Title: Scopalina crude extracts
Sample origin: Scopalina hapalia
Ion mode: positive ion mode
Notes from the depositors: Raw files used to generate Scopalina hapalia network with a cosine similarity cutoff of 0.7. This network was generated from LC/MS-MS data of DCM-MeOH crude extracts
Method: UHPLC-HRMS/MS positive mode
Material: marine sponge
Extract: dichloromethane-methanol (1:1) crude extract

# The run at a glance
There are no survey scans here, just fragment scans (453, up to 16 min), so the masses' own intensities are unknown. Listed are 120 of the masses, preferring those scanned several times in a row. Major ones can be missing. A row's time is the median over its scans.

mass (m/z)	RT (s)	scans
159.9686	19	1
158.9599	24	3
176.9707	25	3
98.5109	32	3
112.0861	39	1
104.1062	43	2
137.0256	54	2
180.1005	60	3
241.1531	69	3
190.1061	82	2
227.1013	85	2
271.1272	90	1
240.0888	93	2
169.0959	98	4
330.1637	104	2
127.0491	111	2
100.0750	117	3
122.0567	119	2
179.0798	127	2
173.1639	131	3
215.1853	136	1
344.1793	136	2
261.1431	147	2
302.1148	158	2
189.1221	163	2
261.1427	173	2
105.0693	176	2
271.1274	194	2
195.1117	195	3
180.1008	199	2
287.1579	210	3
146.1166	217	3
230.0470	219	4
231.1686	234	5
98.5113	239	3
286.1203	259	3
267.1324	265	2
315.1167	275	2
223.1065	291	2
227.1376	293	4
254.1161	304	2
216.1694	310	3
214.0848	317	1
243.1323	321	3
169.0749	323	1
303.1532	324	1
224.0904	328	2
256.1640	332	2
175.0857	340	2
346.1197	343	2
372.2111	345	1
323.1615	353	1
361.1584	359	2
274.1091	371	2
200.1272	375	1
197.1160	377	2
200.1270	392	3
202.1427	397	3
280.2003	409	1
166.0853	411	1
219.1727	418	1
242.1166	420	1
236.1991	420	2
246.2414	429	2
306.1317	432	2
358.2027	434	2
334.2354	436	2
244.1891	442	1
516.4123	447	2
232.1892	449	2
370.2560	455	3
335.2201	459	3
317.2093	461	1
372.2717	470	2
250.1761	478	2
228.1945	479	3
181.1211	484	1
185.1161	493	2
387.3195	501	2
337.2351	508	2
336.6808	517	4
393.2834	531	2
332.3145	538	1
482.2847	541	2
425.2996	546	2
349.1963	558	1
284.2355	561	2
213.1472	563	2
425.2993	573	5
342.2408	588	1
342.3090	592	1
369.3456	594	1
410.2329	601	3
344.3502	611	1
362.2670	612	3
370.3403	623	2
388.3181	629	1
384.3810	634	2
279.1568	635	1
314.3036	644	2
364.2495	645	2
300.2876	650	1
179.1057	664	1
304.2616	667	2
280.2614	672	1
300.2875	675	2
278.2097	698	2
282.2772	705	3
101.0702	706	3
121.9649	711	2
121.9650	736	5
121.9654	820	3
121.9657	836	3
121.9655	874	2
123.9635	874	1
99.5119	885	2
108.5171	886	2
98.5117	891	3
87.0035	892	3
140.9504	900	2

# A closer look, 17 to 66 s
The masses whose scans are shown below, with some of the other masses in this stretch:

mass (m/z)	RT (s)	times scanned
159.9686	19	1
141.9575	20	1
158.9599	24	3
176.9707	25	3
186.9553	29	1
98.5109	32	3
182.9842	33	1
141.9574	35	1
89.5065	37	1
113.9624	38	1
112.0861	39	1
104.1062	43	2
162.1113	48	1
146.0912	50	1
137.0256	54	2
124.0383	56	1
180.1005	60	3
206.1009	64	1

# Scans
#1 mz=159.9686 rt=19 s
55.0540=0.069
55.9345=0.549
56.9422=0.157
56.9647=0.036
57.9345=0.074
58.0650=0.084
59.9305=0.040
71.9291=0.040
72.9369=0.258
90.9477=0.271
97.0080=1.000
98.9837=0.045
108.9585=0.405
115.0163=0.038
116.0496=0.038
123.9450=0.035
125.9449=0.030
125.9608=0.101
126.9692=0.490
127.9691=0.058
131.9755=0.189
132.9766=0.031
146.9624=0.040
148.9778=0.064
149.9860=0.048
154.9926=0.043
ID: Likely inorganic or metal-containing ion.

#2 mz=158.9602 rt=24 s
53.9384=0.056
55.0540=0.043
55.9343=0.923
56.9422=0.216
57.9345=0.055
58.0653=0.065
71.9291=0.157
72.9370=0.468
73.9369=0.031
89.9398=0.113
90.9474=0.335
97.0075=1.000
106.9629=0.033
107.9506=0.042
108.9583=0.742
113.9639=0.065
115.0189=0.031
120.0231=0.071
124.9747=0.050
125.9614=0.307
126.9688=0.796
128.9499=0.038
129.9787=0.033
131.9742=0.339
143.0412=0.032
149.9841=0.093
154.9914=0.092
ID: Likely inorganic or metal-containing ion.

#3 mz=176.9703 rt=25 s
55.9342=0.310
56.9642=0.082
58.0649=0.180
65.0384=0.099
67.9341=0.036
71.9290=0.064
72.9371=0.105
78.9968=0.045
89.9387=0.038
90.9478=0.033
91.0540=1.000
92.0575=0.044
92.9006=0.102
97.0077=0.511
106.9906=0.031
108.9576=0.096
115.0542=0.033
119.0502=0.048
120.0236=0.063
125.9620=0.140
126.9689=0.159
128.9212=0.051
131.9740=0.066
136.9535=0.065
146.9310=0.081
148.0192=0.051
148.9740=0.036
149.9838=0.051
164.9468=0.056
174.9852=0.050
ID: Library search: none. Formula: undetermined.

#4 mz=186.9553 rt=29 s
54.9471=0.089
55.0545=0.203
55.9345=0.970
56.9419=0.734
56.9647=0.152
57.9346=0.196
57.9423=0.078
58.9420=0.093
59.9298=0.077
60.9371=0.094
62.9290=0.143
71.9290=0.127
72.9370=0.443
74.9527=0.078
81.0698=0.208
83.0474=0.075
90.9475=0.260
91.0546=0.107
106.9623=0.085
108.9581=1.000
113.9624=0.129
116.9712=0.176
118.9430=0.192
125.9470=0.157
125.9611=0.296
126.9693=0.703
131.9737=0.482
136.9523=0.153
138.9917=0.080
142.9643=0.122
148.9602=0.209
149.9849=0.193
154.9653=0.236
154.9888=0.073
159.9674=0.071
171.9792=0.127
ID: Likely inorganic or metal-containing ion.

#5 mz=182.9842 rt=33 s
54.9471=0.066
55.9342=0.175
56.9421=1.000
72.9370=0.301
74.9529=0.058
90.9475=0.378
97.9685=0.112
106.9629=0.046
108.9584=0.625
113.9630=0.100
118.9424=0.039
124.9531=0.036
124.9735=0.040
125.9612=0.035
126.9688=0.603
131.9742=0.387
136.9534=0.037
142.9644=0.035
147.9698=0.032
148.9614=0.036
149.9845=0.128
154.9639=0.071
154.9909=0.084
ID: Likely inorganic or metal-containing ion.

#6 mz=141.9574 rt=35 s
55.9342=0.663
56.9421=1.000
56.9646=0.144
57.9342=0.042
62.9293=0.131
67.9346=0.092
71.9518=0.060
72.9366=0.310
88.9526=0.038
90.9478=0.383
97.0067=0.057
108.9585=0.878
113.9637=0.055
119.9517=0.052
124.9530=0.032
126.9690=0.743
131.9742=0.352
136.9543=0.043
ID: Likely inorganic or metal-containing ion.

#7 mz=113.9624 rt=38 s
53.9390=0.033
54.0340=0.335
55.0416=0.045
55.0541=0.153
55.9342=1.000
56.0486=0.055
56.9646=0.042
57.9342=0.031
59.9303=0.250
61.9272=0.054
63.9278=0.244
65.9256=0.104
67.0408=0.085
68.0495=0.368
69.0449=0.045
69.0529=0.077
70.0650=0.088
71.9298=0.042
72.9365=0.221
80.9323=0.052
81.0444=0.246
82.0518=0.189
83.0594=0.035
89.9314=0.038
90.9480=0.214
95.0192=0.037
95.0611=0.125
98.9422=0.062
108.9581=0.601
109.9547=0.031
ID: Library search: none. Formula: undetermined. Losses from the precursor: 3 H2O to 59.9303.

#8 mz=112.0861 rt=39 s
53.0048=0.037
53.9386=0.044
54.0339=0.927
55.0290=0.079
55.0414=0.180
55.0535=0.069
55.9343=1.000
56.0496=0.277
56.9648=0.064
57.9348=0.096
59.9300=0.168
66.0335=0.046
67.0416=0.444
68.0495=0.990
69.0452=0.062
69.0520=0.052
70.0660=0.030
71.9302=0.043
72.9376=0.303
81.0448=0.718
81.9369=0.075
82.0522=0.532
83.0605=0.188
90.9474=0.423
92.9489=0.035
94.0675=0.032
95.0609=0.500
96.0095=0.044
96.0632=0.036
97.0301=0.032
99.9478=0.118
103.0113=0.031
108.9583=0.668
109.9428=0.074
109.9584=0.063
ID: Ion formula C5H10N3+; adduct and structure open. Likely class: Organonitrogen compounds.
Assigned peaks: 54.0339: C3H4N+ (loss of C2H6N2) | 55.0290: C2H3N2+ (loss of C3H7N) | 55.0535: C4H7+ (loss of CH3N3) | 56.0496: C3H6N+ (loss of C2H4N2) | 66.0335: C4H4N+ (loss of CH6N2) | 68.0495: C4H6N+ (loss of CH4N2) | 81.0448: C4H5N2+ (loss of CH5N) | 83.0605: C4H7N2+ (loss of CH3N) | 95.0609: C5H7N2+ (loss of NH3)

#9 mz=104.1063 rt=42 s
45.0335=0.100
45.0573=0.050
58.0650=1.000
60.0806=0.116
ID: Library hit: Choline; C5H14NO; [M]+; C[N+](C)(C)CCO.
Assigned peaks: 45.0335: C2H5O+ (loss of C3H9N) | 58.0650: C3H8N+ dimethyliminium | 60.0806: C3H10N+ protonated trimethylamine

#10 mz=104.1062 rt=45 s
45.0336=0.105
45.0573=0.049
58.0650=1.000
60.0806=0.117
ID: Putatively Choline (C5H14NO, [M]+): OCC[N+](C)(C)C.
Assigned peaks: 45.0336: C2H5O+ (loss of C3H9N) | 58.0650: C3H8N+ dimethyliminium | 60.0806: C3H10N+ protonated trimethylamine

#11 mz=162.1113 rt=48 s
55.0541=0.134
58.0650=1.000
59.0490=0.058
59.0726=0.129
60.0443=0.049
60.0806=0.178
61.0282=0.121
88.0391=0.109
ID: Ion formula C7H16NO3+; adduct and structure open.
Assigned peaks: 55.0541: C4H7+ | 58.0650: C3H8N+ | 59.0490: C3H7O+ | 60.0443: C2H6NO+ | 60.0806: C3H10N+ | 61.0282: C2H5O2+ | 88.0391: C3H6NO2+ (loss of C4H10O)

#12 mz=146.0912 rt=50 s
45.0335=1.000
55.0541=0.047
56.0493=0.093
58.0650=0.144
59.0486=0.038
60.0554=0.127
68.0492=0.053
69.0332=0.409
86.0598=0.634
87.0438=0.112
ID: Level 3: C5H11N3O2 | [M+H]+ | 4-guanidinobutanoic acid or isomer | C(CCC(=O)O)N=C(N)N.
Assigned peaks: 45.0335: C2H5O+ | 56.0493: C3H6N+ (loss of C2H6N2O2) | 58.0650: C3H8N+ (loss of C2H4N2O2) | 68.0492: C4H6N+ (loss of CH6N2O2) | 69.0332: C4H5O+ (loss of CH7N3O) | 86.0598: C4H8NO+ (loss of CH4N2O) | 87.0438: C4H7O2+ (loss of CH5N3)

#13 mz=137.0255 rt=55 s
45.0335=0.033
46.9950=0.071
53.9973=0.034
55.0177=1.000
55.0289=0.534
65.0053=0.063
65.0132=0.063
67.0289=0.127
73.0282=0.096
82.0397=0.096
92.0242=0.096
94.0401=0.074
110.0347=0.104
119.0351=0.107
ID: [M+H]+ of C4H8O3S; best candidate, uncertain: 3-methylsulfinylpropanoic acid, C[S+]([O-])CCC(=O)O.
Possible structures for C4H8O3S [M+H]+ (probability): 3-methylsulfinylpropanoic acid, C[S+]([O-])CCC(=O)O 0.67 | none of these 0.33
Assigned peaks: 46.9950: CH3S+ (loss of C3H6O3) | 55.0177: C3H3O+ | 65.0053: CH5OS+ (loss of C3H4O2) | 73.0282: C3H5O2+ (loss of CH4OS)

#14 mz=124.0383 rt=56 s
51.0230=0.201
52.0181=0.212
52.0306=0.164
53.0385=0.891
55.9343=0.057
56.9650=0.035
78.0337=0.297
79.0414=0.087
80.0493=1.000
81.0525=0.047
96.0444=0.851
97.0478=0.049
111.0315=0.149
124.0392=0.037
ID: nicotinic acid, C6H5NO2, [M+H]+, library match (level 2). SMILES O=C(O)c1cccnc1 The spectrum does not separate it from Isonicotinic acid (O=C(O)c1ccncc1).
Assigned peaks: 51.0230: C4H3+ (loss of C2H3NO2) | 52.0181: C3H2N+ (loss of C3H4O2) | 53.0385: C4H5+ (loss of C2HNO2) | 78.0337: C5H4N+ (loss of CH2O2) | 80.0493: C5H6N+ (loss of CO2) | 96.0444: C5H6NO+ (loss of CO) | 124.0392: precursor

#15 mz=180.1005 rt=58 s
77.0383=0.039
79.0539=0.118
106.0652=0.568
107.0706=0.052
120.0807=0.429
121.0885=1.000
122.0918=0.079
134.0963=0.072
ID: Likely formula C10H13NO2 ([M+H]+, ion C10H14NO2+).
Assigned peaks: 79.0539: C6H7+ | 106.0652: C7H8N+ (loss of C3H6O2) | 120.0807: C8H10N+ (loss of C2H4O2) | 121.0885: C8H11N+• | 134.0963: C9H12N+ (loss of CH2O2)

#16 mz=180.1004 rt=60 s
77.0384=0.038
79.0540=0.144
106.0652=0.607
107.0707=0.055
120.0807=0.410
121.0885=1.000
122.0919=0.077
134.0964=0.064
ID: Likely formula C10H13NO2 ([M+H]+, ion C10H14NO2+).
Assigned peaks: 79.0540: C6H7+ | 106.0652: C7H8N+ (loss of C3H6O2) | 120.0807: C8H10N+ (loss of C2H4O2) | 121.0885: C8H11N+• | 134.0964: C9H12N+ (loss of CH2O2)

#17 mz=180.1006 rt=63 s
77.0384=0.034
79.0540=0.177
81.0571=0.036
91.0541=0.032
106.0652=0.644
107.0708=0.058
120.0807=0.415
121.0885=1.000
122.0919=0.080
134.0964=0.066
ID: Likely formula C10H13NO2 ([M+H]+, ion C10H14NO2+).
Assigned peaks: 79.0540: C6H7+ | 106.0652: C7H8N+ (loss of C3H6O2) | 120.0807: C8H10N+ (loss of C2H4O2) | 121.0885: C8H11N+• | 134.0964: C9H12N+ (loss of CH2O2)

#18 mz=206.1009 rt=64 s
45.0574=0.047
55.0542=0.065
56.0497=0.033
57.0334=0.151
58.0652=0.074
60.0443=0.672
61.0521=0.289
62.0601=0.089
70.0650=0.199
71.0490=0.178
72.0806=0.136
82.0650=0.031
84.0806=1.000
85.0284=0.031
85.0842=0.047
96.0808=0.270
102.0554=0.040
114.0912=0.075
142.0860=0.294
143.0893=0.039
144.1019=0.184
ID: Likely formula C8H15NO5 ([M+H]+, ion C8H16NO5+).
Possible structures for C8H15NO5 [M+H]+ (probability): C[N+](C)([O-])C(CCCC(=O)O)C(=O)O (in silico) 0.19 | 2-ethyl-2-[ethyl(hydroxy)amino]butanedioic acid, CCN(O)C(CC)(CC(=O)O)C(=O)O 0.03 | none of these 0.78
Assigned peaks: 55.0542: C4H7+ | 57.0334: C3H5O+ | 58.0652: C3H8N+ | 60.0443: C2H6NO+ | 62.0601: C2H8NO+ | 70.0650: C4H8N+ | 71.0490: C4H7O+ | 72.0806: C4H10N+ | 84.0806: C5H10N+ | 96.0808: C6H10N+ | 102.0554: C4H8NO2+ | 114.0912: C6H12NO+ (loss of C2H4O4) | 142.0860: C7H12NO2+ (loss of CH2O2 + H2O) | 144.1019: C7H14NO2+ (loss of CH2O3)

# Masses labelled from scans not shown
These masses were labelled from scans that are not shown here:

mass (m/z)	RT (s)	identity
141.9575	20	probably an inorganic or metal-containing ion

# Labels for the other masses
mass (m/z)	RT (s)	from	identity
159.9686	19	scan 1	probably an inorganic or metal-containing ion
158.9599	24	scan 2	probably an inorganic or metal-containing ion
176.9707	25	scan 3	unknown
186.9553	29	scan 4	probably an inorganic or metal-containing ion
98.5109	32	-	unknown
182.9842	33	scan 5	probably an inorganic or metal-containing ion
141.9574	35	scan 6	probably an inorganic or metal-containing ion
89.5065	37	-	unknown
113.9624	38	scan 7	unknown
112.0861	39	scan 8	C5H10N3+
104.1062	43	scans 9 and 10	putatively Choline, C5H14NO [M]+
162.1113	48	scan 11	C7H16NO3+
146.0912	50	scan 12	tentatively 4-guanidinobutanoic acid or an isomer, C5H11N3O2 [M+H]+
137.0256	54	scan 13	tentatively 3-methylsulfinylpropanoic acid, C4H8O3S [M+H]+
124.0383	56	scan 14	putatively nicotinic acid or an isomer, C6H5NO2 [M+H]+
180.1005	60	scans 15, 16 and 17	probably C10H13NO2 [M+H]+
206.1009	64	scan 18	probably C8H15NO5 [M+H]+